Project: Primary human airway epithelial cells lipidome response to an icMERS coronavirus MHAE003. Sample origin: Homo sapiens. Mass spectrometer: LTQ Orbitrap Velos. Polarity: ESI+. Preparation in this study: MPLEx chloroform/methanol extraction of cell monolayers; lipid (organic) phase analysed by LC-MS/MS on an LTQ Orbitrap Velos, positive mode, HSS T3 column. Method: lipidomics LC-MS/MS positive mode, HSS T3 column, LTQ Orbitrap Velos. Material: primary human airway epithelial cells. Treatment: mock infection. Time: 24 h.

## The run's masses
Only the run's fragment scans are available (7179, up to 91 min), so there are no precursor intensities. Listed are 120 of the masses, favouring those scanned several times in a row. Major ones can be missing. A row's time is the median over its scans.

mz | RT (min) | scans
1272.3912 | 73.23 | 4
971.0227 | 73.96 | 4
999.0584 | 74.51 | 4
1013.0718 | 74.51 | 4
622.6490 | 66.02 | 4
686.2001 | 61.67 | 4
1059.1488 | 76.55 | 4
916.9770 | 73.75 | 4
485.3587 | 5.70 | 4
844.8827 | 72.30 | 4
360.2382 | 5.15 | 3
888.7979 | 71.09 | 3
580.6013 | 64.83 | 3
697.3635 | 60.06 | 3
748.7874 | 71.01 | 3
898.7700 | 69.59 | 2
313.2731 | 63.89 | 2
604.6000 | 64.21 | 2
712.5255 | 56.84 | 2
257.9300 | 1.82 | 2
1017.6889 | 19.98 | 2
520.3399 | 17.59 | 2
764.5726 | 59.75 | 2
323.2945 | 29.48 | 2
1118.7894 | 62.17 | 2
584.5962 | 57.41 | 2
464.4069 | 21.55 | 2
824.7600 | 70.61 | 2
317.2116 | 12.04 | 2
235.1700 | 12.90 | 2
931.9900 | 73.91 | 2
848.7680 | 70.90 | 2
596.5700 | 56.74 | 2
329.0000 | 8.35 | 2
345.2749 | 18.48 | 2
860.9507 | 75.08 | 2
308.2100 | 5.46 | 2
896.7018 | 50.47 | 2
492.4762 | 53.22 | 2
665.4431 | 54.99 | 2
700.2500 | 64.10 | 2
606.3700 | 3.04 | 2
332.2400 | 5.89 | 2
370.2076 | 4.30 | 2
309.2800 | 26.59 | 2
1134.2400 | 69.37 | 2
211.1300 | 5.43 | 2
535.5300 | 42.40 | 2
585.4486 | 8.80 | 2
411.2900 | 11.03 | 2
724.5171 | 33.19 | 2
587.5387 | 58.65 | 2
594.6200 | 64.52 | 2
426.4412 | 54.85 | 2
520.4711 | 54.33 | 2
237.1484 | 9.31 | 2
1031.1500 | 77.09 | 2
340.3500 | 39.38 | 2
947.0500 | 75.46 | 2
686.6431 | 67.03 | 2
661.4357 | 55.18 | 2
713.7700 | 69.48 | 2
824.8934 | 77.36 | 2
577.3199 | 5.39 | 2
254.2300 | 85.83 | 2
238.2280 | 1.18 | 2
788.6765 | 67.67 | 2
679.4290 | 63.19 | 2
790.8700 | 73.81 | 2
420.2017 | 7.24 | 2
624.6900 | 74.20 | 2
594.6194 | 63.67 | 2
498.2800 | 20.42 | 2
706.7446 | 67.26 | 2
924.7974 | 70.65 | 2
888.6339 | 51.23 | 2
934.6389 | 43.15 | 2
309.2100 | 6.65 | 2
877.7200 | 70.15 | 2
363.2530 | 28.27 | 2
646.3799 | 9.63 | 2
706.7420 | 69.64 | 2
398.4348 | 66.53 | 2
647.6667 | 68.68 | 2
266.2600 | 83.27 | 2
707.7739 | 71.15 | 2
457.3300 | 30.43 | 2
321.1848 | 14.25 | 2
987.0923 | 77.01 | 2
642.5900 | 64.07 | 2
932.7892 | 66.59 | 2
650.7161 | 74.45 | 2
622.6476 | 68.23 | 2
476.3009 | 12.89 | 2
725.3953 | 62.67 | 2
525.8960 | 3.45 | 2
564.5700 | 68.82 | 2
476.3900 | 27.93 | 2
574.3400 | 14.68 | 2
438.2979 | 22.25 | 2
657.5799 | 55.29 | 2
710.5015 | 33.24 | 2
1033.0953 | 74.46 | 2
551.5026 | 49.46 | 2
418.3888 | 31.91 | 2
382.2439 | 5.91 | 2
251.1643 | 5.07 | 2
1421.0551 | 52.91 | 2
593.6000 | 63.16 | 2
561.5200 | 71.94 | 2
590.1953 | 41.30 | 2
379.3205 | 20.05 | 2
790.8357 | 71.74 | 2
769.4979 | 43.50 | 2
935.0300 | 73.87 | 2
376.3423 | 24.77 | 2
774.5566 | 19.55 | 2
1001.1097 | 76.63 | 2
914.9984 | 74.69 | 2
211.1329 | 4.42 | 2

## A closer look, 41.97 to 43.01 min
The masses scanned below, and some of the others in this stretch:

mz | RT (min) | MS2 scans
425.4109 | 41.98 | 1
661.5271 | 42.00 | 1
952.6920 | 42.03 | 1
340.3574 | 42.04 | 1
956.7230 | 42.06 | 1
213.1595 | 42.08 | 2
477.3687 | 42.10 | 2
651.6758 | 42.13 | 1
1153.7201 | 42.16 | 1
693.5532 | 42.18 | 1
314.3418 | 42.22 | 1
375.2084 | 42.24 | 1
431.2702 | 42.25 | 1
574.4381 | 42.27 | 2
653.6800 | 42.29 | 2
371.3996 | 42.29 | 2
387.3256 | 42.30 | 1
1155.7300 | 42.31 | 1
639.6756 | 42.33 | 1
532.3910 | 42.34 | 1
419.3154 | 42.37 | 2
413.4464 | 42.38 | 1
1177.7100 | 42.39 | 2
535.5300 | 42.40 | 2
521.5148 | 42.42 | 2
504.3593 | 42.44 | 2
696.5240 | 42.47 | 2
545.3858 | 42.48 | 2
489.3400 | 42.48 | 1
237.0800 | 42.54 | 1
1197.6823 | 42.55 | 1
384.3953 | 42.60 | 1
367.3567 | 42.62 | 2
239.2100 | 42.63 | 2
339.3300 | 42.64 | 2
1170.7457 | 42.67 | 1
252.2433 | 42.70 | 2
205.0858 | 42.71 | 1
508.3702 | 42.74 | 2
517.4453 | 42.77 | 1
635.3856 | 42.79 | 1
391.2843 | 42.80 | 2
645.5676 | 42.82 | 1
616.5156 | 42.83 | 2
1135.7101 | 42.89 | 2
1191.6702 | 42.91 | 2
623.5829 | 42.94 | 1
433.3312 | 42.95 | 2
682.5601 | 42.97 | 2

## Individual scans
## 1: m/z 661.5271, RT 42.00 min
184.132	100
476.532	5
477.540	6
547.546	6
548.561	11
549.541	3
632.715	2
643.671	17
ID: Best ion formula, uncertain: C36H74N2O6P+. A better scan would help confirm this.

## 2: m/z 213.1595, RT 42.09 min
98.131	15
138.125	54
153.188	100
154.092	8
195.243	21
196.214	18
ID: Composition C11H21N2O2+; not identified further. A better scan would help confirm this. Some main peaks are unassigned, so the spectrum may be mixed.

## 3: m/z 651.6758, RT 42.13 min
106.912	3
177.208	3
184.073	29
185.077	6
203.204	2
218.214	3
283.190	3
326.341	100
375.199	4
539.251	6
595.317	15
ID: Best ion formula, uncertain: C42H87N2O2+.
Peaks:
- m/z 326.341 C21H44NO+

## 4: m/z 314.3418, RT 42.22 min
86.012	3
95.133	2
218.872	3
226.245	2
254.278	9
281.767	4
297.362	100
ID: Best ion formula, uncertain: C20H44NO+. A better scan would help confirm this. Some main peaks are unassigned, so the spectrum may be mixed.

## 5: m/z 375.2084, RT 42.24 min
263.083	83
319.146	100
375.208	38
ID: Best ion formula, uncertain: C22H32O3P+. Class: Benzene and substituted derivatives.
Structure candidates for C22H31O3P [M+H]+, most likely first:
- bis(2-tert-butyl-4-methylphenyl) hydrogen phosphite, Cc1ccc(OP(O)Oc2ccc(C)cc2C(C)(C)C)c(C(C)(C)C)c1 0.07
- bis(4-tert-butyl-2-methylphenyl) hydrogen phosphite, Cc1cc(C(C)(C)C)ccc1OP(O)Oc1ccc(C(C)(C)C)cc1C 0.05
- something else 0.88
Peaks:
- m/z 263.083 C14H16O3P+ loss of C8H16
- m/z 319.146 C18H24O3P+ loss of C4H8
- m/z 375.208 precursor

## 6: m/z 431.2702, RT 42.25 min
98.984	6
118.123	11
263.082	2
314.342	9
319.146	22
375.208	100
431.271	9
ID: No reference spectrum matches. Formula: undetermined. Losses from the precursor: C4H8 to 375.208. Low-mass fragments fit 118.123 C6H16NO+.

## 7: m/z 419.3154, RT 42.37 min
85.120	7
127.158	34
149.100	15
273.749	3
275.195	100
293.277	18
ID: Best ion formula, uncertain: C26H43O4+. A better scan would help confirm this. Some main peaks are unassigned, so the spectrum may be mixed.

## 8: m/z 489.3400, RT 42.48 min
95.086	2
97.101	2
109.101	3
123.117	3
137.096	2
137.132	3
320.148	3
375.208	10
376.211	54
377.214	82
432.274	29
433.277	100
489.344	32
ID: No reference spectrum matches. Ranked ion formulas (unconfirmed): C26H49O8+ 0.35. Losses from the precursor: C4H8 to 433.277.

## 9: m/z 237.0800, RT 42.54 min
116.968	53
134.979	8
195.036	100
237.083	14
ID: Likely inorganic or metal-containing ion.

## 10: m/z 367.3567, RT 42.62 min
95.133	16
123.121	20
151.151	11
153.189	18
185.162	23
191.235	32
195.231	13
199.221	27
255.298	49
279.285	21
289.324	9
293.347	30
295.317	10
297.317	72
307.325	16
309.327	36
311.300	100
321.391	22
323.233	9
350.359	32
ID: Best ion formula, uncertain: C24H47O2+. Some main peaks are unassigned, so the spectrum may be mixed.

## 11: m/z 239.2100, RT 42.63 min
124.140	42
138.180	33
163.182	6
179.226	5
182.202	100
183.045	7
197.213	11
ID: Composition C14H27N2O+; not identified further. A better scan would help confirm this.

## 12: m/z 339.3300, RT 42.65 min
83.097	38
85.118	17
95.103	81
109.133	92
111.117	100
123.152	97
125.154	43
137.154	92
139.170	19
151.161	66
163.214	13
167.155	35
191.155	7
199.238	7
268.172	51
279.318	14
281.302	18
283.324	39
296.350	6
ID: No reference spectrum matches. Formula: undetermined. Low-mass fragments fit 111.117 C8H15+.

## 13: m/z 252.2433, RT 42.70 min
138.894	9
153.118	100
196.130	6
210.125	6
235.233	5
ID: Composition C15H30N3+; not identified further. A better scan would help confirm this. Some main peaks are unassigned, so the spectrum may be mixed.

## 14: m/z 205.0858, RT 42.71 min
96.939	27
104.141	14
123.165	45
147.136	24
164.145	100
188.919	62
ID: Composition C12H13O3+; not identified further. A better scan would help confirm this. Some main peaks are unassigned, so the spectrum may be mixed.

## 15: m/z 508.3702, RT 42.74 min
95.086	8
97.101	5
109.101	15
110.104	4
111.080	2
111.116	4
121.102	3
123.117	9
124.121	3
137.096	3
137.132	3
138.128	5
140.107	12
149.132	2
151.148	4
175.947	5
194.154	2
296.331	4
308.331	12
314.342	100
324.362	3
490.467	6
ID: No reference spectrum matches. Formula: undetermined. Low-mass fragments fit 138.128 C9H16N+, 123.117 C9H15+, 109.101 C8H13+, 95.086 C7H11+.

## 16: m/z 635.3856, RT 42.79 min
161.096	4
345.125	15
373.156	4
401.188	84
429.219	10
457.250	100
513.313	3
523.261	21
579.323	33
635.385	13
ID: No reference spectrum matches. Ranked ion formulas (unconfirmed): C39H56O5P+ 0.17. Losses from the precursor: C4H8 to 579.323.

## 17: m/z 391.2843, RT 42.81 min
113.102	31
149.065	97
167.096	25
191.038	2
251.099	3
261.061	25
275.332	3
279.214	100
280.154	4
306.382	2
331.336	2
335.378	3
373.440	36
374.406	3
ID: Best ion formula, uncertain: C24H39O4+. Some main peaks are unassigned, so the spectrum may be mixed.

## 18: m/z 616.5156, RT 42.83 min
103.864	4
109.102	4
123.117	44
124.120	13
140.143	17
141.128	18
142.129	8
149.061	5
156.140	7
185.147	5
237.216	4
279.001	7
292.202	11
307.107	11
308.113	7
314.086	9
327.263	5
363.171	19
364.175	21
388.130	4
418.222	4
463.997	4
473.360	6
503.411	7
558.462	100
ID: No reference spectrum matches. Formula: undetermined. Low-mass fragments fit 140.143 C9H18N+, 123.117 C9H15+.

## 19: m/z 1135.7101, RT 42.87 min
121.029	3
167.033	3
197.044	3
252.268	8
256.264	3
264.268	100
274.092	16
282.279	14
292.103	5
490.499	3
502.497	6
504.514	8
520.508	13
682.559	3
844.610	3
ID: [M+H-H2O]+ of C57H104N2O21; a weak lead is GM3 d18:1/16:0, CCCCCCCCCCCCCC=CC(O)C(COC1OC(CO)C(OC2OC(CO)C(O)C(OC3(C(=O)O)CC(O)C(NC(C)=O)C(C(O)C(O)CO)O3)C2O)C(O)C1O)NC(=O)CCCCCCCCCCCCCCC or something close to it. Class: Sphingolipids.
Structure candidates for C57H104N2O21 [M+H-H2O]+, most likely first:
- GM3 d18:1/16:0, CCCCCCCCCCCCCC=CC(O)C(COC1OC(CO)C(OC2OC(CO)C(O)C(OC3(C(=O)O)CC(O)C(NC(C)=O)C(C(O)C(O)CO)O3)C2O)C(O)C1O)NC(=O)CCCCCCCCCCCCCCC 0.30
- something else 0.70
Peaks:
- m/z 252.268 C17H34N+
- m/z 264.268 C18H34N+
- m/z 274.092 C11H16NO7+
- m/z 282.279 C18H36NO+
- m/z 292.103 C11H18NO8+
- m/z 502.497 C34H64NO+
- m/z 504.514 C34H66NO+

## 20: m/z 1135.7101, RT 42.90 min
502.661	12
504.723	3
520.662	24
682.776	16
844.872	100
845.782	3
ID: Best ion formula, uncertain: C57H103N2O20+. A better scan would help confirm this. Some main peaks are unassigned, so the spectrum may be mixed.

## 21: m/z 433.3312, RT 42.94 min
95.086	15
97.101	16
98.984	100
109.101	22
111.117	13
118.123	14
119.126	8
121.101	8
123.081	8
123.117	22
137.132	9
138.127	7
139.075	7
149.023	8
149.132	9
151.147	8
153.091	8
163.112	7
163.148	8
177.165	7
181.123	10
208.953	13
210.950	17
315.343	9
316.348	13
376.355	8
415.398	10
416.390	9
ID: Best ion formula, uncertain: C27H45O4+. A better scan would help confirm this.

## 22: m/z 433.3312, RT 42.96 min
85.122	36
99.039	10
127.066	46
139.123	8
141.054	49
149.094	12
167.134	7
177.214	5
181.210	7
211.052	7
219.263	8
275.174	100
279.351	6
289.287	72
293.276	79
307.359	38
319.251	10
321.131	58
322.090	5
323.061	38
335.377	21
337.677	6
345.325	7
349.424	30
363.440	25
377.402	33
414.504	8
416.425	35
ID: Best ion formula, uncertain: C27H45O4+. Some main peaks are unassigned, so the spectrum may be mixed.

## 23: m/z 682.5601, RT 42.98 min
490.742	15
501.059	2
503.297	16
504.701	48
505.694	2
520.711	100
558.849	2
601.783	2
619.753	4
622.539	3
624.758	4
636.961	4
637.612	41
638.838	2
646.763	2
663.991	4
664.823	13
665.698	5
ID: Composition C40H76NO7+; not identified further. A better scan would help confirm this. Some main peaks are unassigned, so the spectrum may be mixed.

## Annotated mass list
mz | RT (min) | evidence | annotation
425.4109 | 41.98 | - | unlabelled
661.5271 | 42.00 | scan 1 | tentatively C36H74N2O6P+
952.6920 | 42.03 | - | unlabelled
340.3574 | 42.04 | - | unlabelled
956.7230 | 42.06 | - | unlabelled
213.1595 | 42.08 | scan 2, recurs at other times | probably C11H21N2O2+ (the spectrum may be mixed) (perhaps background, or a peak's tail)
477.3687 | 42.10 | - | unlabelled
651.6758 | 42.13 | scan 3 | tentatively C42H87N2O2+
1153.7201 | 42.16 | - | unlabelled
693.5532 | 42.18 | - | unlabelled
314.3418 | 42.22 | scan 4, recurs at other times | tentatively C20H44NO+ (the spectrum may be mixed) (perhaps background, or a peak's tail)
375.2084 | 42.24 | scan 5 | tentatively C22H32O3P+
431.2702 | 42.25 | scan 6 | unlabelled
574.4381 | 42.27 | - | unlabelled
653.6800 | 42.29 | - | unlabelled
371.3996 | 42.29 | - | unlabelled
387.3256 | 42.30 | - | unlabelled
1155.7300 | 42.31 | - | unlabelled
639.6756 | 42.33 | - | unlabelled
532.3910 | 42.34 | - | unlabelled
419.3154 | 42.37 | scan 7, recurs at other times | tentatively C26H43O4+ (the spectrum may be mixed) (perhaps background, or a peak's tail)
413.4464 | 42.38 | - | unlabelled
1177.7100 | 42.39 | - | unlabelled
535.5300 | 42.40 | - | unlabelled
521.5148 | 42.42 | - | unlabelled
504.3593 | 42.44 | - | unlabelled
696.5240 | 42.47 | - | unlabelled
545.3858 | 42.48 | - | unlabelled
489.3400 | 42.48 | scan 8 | unlabelled
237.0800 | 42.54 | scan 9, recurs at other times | probably an inorganic or metal-containing ion (perhaps background, or a peak's tail)
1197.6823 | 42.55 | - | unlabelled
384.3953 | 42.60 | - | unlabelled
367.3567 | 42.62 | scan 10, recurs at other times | tentatively C24H47O2+ (the spectrum may be mixed) (perhaps background, or a peak's tail)
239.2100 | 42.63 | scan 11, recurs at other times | probably C14H27N2O+ (perhaps background, or a peak's tail)
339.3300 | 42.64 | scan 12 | unlabelled
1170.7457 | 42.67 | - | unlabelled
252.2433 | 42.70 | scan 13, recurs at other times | probably C15H30N3+ (the spectrum may be mixed) (perhaps background, or a peak's tail)
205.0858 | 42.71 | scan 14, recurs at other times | probably C12H13O3+ (the spectrum may be mixed) (perhaps background, or a peak's tail)
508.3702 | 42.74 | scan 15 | unlabelled
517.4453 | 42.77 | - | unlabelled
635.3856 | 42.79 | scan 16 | unlabelled
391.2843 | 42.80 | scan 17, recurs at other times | tentatively C24H39O4+ (the spectrum may be mixed) (perhaps background, or a peak's tail)
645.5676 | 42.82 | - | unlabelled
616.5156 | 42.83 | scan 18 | unlabelled
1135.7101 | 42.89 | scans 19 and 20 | tentatively GM3 d18:1/16:0 or an isomer, C57H104N2O21 [M+H-H2O]+
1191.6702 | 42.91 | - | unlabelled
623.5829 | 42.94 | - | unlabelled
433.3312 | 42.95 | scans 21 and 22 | tentatively C27H45O4+
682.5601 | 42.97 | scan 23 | probably C40H76NO7+ (the spectrum may be mixed)